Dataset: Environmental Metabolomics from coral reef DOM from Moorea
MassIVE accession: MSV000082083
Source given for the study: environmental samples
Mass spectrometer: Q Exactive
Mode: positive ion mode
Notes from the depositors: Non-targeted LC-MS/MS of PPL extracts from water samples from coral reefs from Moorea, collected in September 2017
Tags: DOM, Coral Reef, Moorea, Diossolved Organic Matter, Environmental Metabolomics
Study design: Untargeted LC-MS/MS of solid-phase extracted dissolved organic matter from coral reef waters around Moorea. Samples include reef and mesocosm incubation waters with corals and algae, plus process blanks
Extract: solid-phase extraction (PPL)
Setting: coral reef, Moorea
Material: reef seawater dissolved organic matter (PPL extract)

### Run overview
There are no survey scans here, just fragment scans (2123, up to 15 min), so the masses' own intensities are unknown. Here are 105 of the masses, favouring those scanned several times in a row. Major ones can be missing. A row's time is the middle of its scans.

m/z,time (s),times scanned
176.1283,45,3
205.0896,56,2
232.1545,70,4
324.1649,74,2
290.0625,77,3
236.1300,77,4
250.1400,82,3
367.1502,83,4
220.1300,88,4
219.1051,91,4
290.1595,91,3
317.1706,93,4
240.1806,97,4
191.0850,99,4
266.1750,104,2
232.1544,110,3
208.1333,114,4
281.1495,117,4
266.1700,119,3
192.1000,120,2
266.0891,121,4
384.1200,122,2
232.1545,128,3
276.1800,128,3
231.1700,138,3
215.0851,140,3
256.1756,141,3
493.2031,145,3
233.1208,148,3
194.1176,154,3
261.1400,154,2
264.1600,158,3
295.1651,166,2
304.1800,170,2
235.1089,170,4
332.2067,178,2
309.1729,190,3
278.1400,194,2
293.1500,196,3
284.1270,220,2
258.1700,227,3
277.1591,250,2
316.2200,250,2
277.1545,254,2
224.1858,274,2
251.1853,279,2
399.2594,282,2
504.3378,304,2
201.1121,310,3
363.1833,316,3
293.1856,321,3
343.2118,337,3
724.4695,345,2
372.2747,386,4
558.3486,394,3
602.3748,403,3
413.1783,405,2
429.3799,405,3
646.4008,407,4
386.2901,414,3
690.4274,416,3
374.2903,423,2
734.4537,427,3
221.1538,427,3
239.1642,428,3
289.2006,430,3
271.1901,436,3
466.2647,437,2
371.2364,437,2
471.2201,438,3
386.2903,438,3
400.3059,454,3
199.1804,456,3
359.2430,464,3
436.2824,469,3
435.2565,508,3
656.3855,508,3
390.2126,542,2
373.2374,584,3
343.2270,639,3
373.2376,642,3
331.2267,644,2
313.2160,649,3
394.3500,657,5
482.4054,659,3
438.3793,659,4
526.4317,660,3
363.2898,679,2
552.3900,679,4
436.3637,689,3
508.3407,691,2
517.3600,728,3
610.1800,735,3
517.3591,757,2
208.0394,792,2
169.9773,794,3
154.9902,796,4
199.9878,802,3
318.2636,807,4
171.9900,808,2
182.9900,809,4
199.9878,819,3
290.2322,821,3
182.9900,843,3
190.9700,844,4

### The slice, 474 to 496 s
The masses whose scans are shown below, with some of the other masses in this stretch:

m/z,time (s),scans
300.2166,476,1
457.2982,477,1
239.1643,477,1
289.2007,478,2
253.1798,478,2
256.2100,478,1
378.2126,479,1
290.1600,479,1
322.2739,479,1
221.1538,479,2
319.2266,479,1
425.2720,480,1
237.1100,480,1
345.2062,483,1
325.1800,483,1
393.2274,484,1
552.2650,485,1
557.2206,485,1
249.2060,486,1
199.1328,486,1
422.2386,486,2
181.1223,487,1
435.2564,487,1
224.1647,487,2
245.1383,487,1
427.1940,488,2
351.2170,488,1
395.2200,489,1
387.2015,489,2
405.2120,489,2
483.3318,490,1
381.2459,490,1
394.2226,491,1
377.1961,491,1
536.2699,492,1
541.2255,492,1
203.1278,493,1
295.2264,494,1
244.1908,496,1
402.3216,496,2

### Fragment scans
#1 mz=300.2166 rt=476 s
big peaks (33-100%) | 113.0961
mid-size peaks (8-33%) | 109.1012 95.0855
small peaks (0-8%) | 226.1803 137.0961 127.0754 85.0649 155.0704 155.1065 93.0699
Composition C16H30NO4+; not identified further. Estimated probability 0.96.
Assigned peaks: 226.1803 = C13H24NO2+ (C3H6O2 lost); 137.0961 = C9H13O+; 127.0754 = C7H11O2+; 113.0961 = C7H13O+; 109.1012 = C8H13+; 95.0855 = C7H11+

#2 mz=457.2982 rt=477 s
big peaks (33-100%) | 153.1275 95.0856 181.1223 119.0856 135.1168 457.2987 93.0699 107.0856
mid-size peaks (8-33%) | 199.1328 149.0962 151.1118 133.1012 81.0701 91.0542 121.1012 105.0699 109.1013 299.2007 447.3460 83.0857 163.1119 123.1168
Fragments with one fitting formula: 163.1119 C11H15O+, 153.1275 C10H17O+, 151.1118 C10H15O+, 149.0962 C10H13O+, 135.1168 C10H15+, 133.1012 C10H13+, 123.1168 C9H15+, 121.1012 C9H13+, 119.0856 C9H11+, 109.1013 C8H13+, 107.0856 C8H11+, 105.0699 C8H9+, 95.0856 C7H11+, 93.0699 C7H9+, 91.0542 C7H7+, 83.0857 C6H11+, 81.0701 C6H9+. Candidate ion formulas, none certain: C25H45O5S+, score 0.42.

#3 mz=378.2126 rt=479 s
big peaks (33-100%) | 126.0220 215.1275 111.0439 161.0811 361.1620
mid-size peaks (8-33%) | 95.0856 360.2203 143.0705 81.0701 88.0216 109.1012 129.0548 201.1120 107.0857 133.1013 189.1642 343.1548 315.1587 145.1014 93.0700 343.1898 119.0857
Ion C17H32NO8+, likely [M+NH4]+ of C17H28O8; structure open. This scan alone may not settle the call. Estimated probability 0.91.
Assigned peaks: 215.1275 = C11H19O4+; 201.1120 = C10H17O4+; 189.1642 = C14H21+; 161.0811 = C7H13O4+; 145.1014 = C11H13+; 143.0705 = C7H11O3+; 133.1013 = C10H13+; 129.0548 = C6H9O3+; 119.0857 = C9H11+; 111.0439 = C6H7O2+; 109.1012 = C8H13+; 107.0857 = C8H11+; 95.0856 = C7H11+; 93.0700 = C7H9+; 81.0701 = C6H9+

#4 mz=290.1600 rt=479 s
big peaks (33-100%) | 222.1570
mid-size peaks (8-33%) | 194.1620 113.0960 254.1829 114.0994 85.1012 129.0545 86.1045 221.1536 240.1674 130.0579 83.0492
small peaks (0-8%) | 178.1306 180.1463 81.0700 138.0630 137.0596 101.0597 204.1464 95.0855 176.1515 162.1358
Composition C13H24NO6+; not identified further. This scan alone may not settle the call. Much of the strong signal is not assigned to this ion.

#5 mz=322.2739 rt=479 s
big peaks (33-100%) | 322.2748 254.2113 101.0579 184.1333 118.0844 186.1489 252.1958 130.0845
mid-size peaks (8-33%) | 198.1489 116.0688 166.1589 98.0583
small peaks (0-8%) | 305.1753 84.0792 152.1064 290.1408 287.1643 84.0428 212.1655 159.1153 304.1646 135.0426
Ion formula probably C20H36NO2+. This scan alone may not settle the call. Estimated probability 0.83.
Assigned peaks: 322.2748 = C20H36NO2+ precursor; 254.2113 = C15H28NO2+ (C5H8 lost); 252.1958 = C15H26NO2+ (C5H10 lost); 198.1489 = C11H20NO2+; 186.1489 = C10H20NO2+; 184.1333 = C10H18NO2+; 166.1589 = C11H20N+; 152.1064 = C9H14NO+

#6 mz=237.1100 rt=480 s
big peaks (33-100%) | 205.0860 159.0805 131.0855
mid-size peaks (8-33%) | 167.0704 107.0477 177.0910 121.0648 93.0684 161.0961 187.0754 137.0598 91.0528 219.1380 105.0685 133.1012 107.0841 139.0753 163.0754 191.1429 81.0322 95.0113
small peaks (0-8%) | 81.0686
Ion formula probably C13H17O4+. Estimated probability 0.83.
Assigned peaks: 205.0860 = C12H13O3+ (CH4O lost); 187.0754 = C12H11O2+; 177.0910 = C11H13O2+ (C2H4O2 lost); 167.0704 = C9H11O3+ (C4H6O lost); 163.0754 = C10H11O2+ (C3H6O2 lost); 161.0961 = C11H13O+ (C2H4O3 lost); 159.0805 = C11H11O+ (C2H6O3 lost); 139.0753 = C8H11O2+ (C5H6O2 lost); 137.0598 = C8H9O2+; 133.1012 = C10H13+; 131.0855 = C10H11+; 121.0648 = C8H9O+

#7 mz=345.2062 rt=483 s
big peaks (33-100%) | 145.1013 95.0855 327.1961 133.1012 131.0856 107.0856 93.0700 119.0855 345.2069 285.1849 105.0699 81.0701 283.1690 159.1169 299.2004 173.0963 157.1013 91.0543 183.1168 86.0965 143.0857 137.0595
Mass differences fit H2O to 327.1961, CH2O2 to 299.2004, C2H4O2 to 285.1849. Fragments with one fitting formula: 159.1169 C12H15+, 157.1013 C12H13+, 145.1013 C11H13+, 143.0857 C11H11+, 133.1012 C10H13+, 131.0856 C10H11+, 119.0855 C9H11+, 107.0856 C8H11+, 105.0699 C8H9+, 95.0855 C7H11+, 93.0700 C7H9+, 91.0543 C7H7+, 86.0965 C5H12N+, 81.0701 C6H9+. Commonly read as 91.0543 (benzyl or tropylium), 86.0965 (leucine or isoleucine immonium), though other structures fit.

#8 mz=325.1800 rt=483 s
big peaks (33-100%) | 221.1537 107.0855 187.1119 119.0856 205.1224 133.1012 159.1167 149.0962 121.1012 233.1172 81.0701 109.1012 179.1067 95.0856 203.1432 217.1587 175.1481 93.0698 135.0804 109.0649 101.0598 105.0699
Composition C21H25O3+; not identified further. Estimated probability 0.91.
Assigned peaks: 233.1172 = C14H17O3+ (C7H8 lost); 221.1537 = C14H21O2+; 217.1587 = C15H21O+; 205.1224 = C13H17O2+; 203.1432 = C14H19O+; 187.1119 = C13H15O+; 179.1067 = C11H15O2+; 175.1481 = C13H19+; 159.1167 = C12H15+; 149.0962 = C10H13O+; 135.0804 = C9H11O+; 133.1012 = C10H13+; 121.1012 = C9H13+; 119.0856 = C9H11+; 109.1012 = C8H13+; 109.0649 = C7H9O+; 107.0855 = C8H11+; 105.0699 = C8H9+; 101.0598 = C5H9O2+; 95.0856 = C7H11+; 93.0698 = C7H9+; 81.0701 = C6H9+

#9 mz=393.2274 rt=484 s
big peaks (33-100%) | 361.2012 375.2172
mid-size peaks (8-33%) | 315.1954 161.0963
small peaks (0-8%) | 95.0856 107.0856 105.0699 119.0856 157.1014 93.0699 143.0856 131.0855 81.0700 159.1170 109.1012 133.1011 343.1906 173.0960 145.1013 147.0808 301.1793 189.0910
Composition C22H33O6+; not identified further. Estimated probability 1.00.
Assigned peaks: 375.2172 = C22H31O5+ (H2O lost); 361.2012 = C21H29O5+ (CH4O lost); 343.1906 = C21H27O4+; 315.1954 = C20H27O3+ (C2H6O3 lost); 301.1793 = C19H25O3+ (C3H8O3 lost); 189.0910 = C12H13O2+; 173.0960 = C12H13O+; 161.0963 = C11H13O+; 159.1170 = C12H15+; 157.1014 = C12H13+; 147.0808 = C10H11O+; 145.1013 = C11H13+; 143.0856 = C11H11+; 133.1011 = C10H13+; 131.0855 = C10H11+; 119.0856 = C9H11+; 109.1012 = C8H13+; 107.0856 = C8H11+; 105.0699 = C8H9+; 95.0856 = C7H11+; 93.0699 = C7H9+; 81.0700 = C6H9+

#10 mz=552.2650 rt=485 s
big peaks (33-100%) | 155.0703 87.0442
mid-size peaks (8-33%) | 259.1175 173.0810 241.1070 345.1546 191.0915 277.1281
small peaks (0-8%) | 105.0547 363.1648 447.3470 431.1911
[M+NH4]+ of C24H38O13, probably CC(O)CC(=O)OC(C)CC(=O)OC(C)CC(=O)OC(C)CC(=O)OC(C)CC(=O)OC(C)CC(=O)O. Estimated probability 0.76. Class: Carboxylic acids and derivatives.
Chance of each structure for C24H38O13 [M+NH4]+: CC(O)CC(=O)OC(C)CC(=O)OC(C)CC(=O)OC(C)CC(=O)OC(C)CC(=O)OC(C)CC(=O)O 76%; something else 24%
Assigned peaks: 363.1648 = C16H27O9+; 345.1546 = C16H25O8+; 277.1281 = C12H21O7+; 259.1175 = C12H19O6+; 241.1070 = C12H17O5+; 191.0915 = C8H15O5+; 173.0810 = C8H13O4+; 155.0703 = C8H11O3+; 105.0547 = C4H9O3+; 87.0442 = C4H7O2+

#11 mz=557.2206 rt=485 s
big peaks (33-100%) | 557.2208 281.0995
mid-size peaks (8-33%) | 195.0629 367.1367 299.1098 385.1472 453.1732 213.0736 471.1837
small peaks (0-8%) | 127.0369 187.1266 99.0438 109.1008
Appears at about the same time as scan 10, and together they fit one molecule, C24H38O13, as [M+NH4]+ there and [M+Na]+ here. [M+Na]+ of C24H38O13, probably CC(O)CC(=O)OC(C)CC(=O)OC(C)CC(=O)OC(C)CC(=O)OC(C)CC(=O)OC(C)CC(=O)O. Estimated probability 0.79. Class: Carboxylic acids and derivatives.
Chance of each structure for C24H38O13 [M+Na]+: CC(O)CC(=O)OC(C)CC(=O)OC(C)CC(=O)OC(C)CC(=O)OC(C)CC(=O)OC(C)CC(=O)O 79%; something else 21%
Assigned peaks: 557.2208 = C24H38NaO13+ precursor; 471.1837 = C20H32NaO11+ (C4H6O2 lost); 453.1732 = C20H30NaO10+; 385.1472 = C16H26NaO9+; 367.1367 = C16H24NaO8+; 299.1098 = C12H20NaO7+; 281.0995 = C12H18NaO6+; 213.0736 = C8H14NaO5+; 195.0629 = C8H12NaO4+

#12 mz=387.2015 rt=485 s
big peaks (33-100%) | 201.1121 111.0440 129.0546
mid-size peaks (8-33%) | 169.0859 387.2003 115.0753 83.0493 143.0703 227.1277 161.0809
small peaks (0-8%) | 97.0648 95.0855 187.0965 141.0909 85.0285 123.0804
Ion formula probably C19H31O8+. Estimated probability 0.85.
Assigned peaks: 387.2003 = C19H31O8+ precursor; 227.1277 = C12H19O4+; 201.1121 = C10H17O4+; 169.0859 = C9H13O3+; 161.0809 = C7H13O4+; 143.0703 = C7H11O3+; 129.0546 = C6H9O3+; 115.0753 = C6H11O2+; 111.0440 = C6H7O2+; 97.0648 = C6H9O+; 83.0493 = C5H7O+

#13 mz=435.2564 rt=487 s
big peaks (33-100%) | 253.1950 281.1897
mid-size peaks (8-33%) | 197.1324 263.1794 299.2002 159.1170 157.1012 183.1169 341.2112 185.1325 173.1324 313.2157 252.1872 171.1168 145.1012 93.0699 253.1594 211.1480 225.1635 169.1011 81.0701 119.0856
Ion formula probably C25H39O4S+. Estimated probability 0.53.
Assigned peaks: 341.2112 = C22H29O3+; 313.2157 = C21H29O2+; 299.2002 = C20H27O2+; 281.1897 = C20H25O+; 253.1950 = C19H25+; 253.1594 = C18H21O+; 252.1872 = C19H24+•; 225.1635 = C17H21+; 211.1480 = C16H19+; 197.1324 = C15H17+; 185.1325 = C14H17+; 183.1169 = C14H15+; 173.1324 = C13H17+; 171.1168 = C13H15+; 169.1011 = C13H13+; 159.1170 = C12H15+; 157.1012 = C12H13+; 145.1012 = C11H13+; 119.0856 = C9H11+; 93.0699 = C7H9+; 81.0701 = C6H9+

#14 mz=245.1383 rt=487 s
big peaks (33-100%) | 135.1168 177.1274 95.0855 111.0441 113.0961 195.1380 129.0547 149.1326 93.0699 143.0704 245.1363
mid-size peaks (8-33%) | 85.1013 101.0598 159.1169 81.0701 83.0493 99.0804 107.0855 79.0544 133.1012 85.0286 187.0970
Ion formula probably C12H21O5+. Estimated probability 0.90.
Assigned peaks: 245.1363 = C12H21O5+ precursor; 187.0970 = C9H15O4+ (C3H6O lost); 149.1326 = C11H17+ (CH4O5 lost); 143.0704 = C7H11O3+; 135.1168 = C10H15+; 133.1012 = C10H13+; 129.0547 = C6H9O3+; 113.0961 = C7H13O+; 111.0441 = C6H7O2+; 107.0855 = C8H11+; 101.0598 = C5H9O2+; 99.0804 = C6H11O+; 95.0855 = C7H11+; 93.0699 = C7H9+; 85.1013 = C6H13+; 85.0286 = C4H5O2+; 83.0493 = C5H7O+; 81.0701 = C6H9+; 79.0544 = C6H7+

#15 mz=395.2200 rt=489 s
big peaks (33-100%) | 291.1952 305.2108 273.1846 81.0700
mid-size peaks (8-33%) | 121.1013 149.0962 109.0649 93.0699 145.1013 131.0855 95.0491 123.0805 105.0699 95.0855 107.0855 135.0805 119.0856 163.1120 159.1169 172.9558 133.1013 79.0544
Fragments with one fitting formula: 163.1120 C11H15O+, 159.1169 C12H15+, 149.0962 C10H13O+, 145.1013 C11H13+, 135.0805 C9H11O+, 133.1013 C10H13+, 131.0855 C10H11+, 123.0805 C8H11O+, 121.1013 C9H13+, 119.0856 C9H11+, 109.0649 C7H9O+, 107.0855 C8H11+, 105.0699 C8H9+, 95.0855 C7H11+, 95.0491 C6H7O+, 93.0699 C7H9+, 81.0700 C6H9+, 79.0544 C6H7+. Candidate ion formulas, none certain: C25H31O4+, score 0.30.

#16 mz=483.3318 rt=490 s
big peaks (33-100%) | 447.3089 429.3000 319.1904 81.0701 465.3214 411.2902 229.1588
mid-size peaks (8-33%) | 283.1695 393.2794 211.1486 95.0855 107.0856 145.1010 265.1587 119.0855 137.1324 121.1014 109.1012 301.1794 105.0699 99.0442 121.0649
Composition C27H47O7+; not identified further. Estimated probability 1.00. Class: Steroids and steroid derivatives.
Assigned peaks: 465.3214 = C27H45O6+ (H2O lost); 447.3089 = C27H43O5+ (2 H2O lost); 429.3000 = C27H41O4+ (3 H2O lost); 411.2902 = C27H39O3+; 393.2794 = C27H37O2+; 265.1587 = C19H21O+; 229.1588 = C16H21O+; 211.1486 = C16H19+; 145.1010 = C11H13+; 137.1324 = C10H17+; 121.1014 = C9H13+; 121.0649 = C8H9O+; 119.0855 = C9H11+; 109.1012 = C8H13+; 107.0856 = C8H11+; 105.0699 = C8H9+; 99.0442 = C5H7O2+; 95.0855 = C7H11+; 81.0701 = C6H9+

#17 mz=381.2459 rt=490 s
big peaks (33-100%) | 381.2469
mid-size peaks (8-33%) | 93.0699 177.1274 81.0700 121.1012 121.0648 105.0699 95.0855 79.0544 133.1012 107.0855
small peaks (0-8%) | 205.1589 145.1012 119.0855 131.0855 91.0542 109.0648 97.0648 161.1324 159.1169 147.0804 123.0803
Fragments with one fitting formula: 161.1324 C12H17+, 159.1169 C12H15+, 145.1012 C11H13+, 133.1012 C10H13+, 131.0855 C10H11+, 123.0803 C8H11O+, 121.1012 C9H13+, 121.0648 C8H9O+, 119.0855 C9H11+, 109.0648 C7H9O+, 107.0855 C8H11+, 105.0699 C8H9+, 97.0648 C6H9O+, 95.0855 C7H11+, 93.0699 C7H9+, 91.0542 C7H7+, 81.0700 C6H9+, 79.0544 C6H7+. Commonly read as 91.0542 (benzyl or tropylium), though other structures fit. Candidate ion formulas, none certain: C22H37O3S+, score 0.48.

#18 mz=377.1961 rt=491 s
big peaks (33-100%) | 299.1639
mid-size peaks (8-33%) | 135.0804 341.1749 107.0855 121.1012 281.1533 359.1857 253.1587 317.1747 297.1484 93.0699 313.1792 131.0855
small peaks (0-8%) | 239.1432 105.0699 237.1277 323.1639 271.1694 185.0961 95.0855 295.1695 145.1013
Composition C21H29O6+; not identified further. Estimated probability 1.00.
Assigned peaks: 359.1857 = C21H27O5+ (H2O lost); 341.1749 = C21H25O4+ (2 H2O lost); 323.1639 = C21H23O3+ (3 H2O lost); 317.1747 = C19H25O4+ (C2H4O2 lost); 313.1792 = C20H25O3+ (CH2O2 + H2O lost); 299.1639 = C19H23O3+ (C2H6O3 lost); 297.1484 = C19H21O3+; 295.1695 = C20H23O2+; 281.1533 = C19H21O2+; 271.1694 = C18H23O2+; 253.1587 = C18H21O+; 239.1432 = C17H19O+; 185.0961 = C13H13O+; 145.1013 = C11H13+; 135.0804 = C9H11O+; 131.0855 = C10H11+; 121.1012 = C9H13+; 107.0855 = C8H11+; 105.0699 = C8H9+; 95.0855 = C7H11+; 93.0699 = C7H9+

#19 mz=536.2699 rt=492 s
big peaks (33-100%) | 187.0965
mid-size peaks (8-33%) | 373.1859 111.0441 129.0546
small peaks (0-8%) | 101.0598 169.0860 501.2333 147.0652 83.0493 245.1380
Ion C24H42NO12+, likely [M+NH4]+ of C24H38O12; structure open. Estimated probability 0.98. Class: Carboxylic acids and derivatives.
Assigned peaks: 501.2333 = C24H37O11+ (H2O + NH3 lost); 373.1859 = C18H29O8+; 187.0965 = C9H15O4+; 169.0860 = C9H13O3+; 129.0546 = C6H9O3+; 111.0441 = C6H7O2+; 101.0598 = C5H9O2+

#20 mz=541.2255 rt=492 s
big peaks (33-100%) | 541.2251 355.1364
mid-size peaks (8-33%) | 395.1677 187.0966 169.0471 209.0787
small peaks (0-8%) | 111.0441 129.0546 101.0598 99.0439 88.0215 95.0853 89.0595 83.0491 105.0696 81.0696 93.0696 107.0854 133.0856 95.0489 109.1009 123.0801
Comes out with scan 19, and the two masses fit one molecule, C24H38O12, as [M+NH4]+ there and [M+Na]+ here. The ion is then C24H38NaO12+.
Assigned peaks: 541.2251 = C24H38NaO12+ precursor; 395.1677 = C18H28NaO8+; 355.1364 = C15H24NaO8+; 209.0787 = C9H14NaO4+; 187.0966 = C9H15O4+; 169.0471 = C6H10NaO4+; 129.0546 = C6H9O3+; 111.0441 = C6H7O2+; 101.0598 = C5H9O2+; 99.0439 = C5H7O2+

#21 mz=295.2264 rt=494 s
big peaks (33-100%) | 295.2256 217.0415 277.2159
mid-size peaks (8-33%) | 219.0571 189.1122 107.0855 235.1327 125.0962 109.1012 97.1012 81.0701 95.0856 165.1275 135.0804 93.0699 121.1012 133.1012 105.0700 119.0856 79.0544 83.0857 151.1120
Composition C18H31O3+; not identified further. Estimated probability 1.00.
Assigned peaks: 295.2256 = C18H31O3+ precursor; 277.2159 = C18H29O2+ (H2O lost); 165.1275 = C11H17O+; 151.1120 = C10H15O+; 135.0804 = C9H11O+; 133.1012 = C10H13+; 125.0962 = C8H13O+; 121.1012 = C9H13+; 119.0856 = C9H11+; 109.1012 = C8H13+; 107.0855 = C8H11+; 105.0700 = C8H9+; 97.1012 = C7H13+; 95.0856 = C7H11+; 93.0699 = C7H9+; 83.0857 = C6H11+; 81.0701 = C6H9+; 79.0544 = C6H7+

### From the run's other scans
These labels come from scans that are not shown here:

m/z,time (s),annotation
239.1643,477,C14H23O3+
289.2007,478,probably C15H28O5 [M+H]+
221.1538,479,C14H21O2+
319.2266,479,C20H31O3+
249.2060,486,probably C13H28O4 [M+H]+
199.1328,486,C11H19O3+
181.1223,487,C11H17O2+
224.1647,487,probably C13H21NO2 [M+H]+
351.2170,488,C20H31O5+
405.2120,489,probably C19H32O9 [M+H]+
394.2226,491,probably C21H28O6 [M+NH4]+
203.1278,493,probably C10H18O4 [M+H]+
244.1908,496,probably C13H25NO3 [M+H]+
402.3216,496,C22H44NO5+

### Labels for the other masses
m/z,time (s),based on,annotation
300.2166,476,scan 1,C16H30NO4+
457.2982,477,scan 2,unknown
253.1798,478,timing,probably [M+H-2H2O]+ of the molecule that gives 289.2007 (C15H28O5)
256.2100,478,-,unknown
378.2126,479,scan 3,probably C17H28O8 [M+NH4]+
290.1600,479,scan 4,probably C13H24NO6+ (the spectrum may be mixed)
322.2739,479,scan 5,tentatively C20H36NO2+
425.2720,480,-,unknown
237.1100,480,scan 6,tentatively C13H17O4+
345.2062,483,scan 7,unknown
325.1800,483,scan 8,C21H25O3+
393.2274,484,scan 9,C22H33O6+
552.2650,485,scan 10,"likely CC(O)CC(=O)OC(C)CC(=O)OC(C)CC(=O)OC(C)CC(=O)OC(C)CC(=O)OC(C)CC(=O)O, C24H38O13 [M+NH4]+, usually a lab contaminant"
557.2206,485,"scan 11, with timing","probably [M+Na]+ of the molecule that gives 552.2650 (C24H38O13), usually a lab contaminant"
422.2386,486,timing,probably [M+NH4]+ of the molecule that gives 405.2120 (C19H32O9)
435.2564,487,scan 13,tentatively C25H39O4S+
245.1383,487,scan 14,tentatively C12H21O5+
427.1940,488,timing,probably [M+Na]+ of the molecule that gives 405.2120 (C19H32O9)
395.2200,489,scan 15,unknown
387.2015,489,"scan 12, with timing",probably [M+H-H2O]+ of the molecule that gives 405.2120 (C19H32O9)
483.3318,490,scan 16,C27H47O7+
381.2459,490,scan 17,unknown
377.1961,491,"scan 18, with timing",probably [M+H]+ of the molecule that gives 394.2226 (C21H28O6)
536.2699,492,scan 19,probably C24H38O12 [M+NH4]+
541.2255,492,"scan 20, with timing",probably [M+Na]+ of the molecule that gives 536.2699 (C24H38O12)
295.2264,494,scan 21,C18H31O3+

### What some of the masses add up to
- At 478 s, 2 masses probably come from one molecule, C15H28O5: 289.2007 [M+H]+ and 253.1798 [M+H-2H2O]+.
- At 485 s, 2 masses probably come from one molecule, likely CC(O)CC(=O)OC(C)CC(=O)OC(C)CC(=O)OC(C)CC(=O)OC(C)CC(=O)OC(C)CC(=O)O (C24H38O13), usually a lab contaminant: 552.2650 [M+NH4]+ and 557.2206 [M+Na]+.
- At 489 s, 4 masses probably come from one molecule, C19H32O9: 405.2120 [M+H]+, 427.1940 [M+Na]+, 422.2386 [M+NH4]+ and 387.2015 [M+H-H2O]+.
- At 491 s, 2 masses probably come from one molecule, C21H28O6: 394.2226 [M+NH4]+ and 377.1961 [M+H]+.
- At 492 s, 2 masses probably come from one molecule, C24H38O12: 536.2699 [M+NH4]+ and 541.2255 [M+Na]+.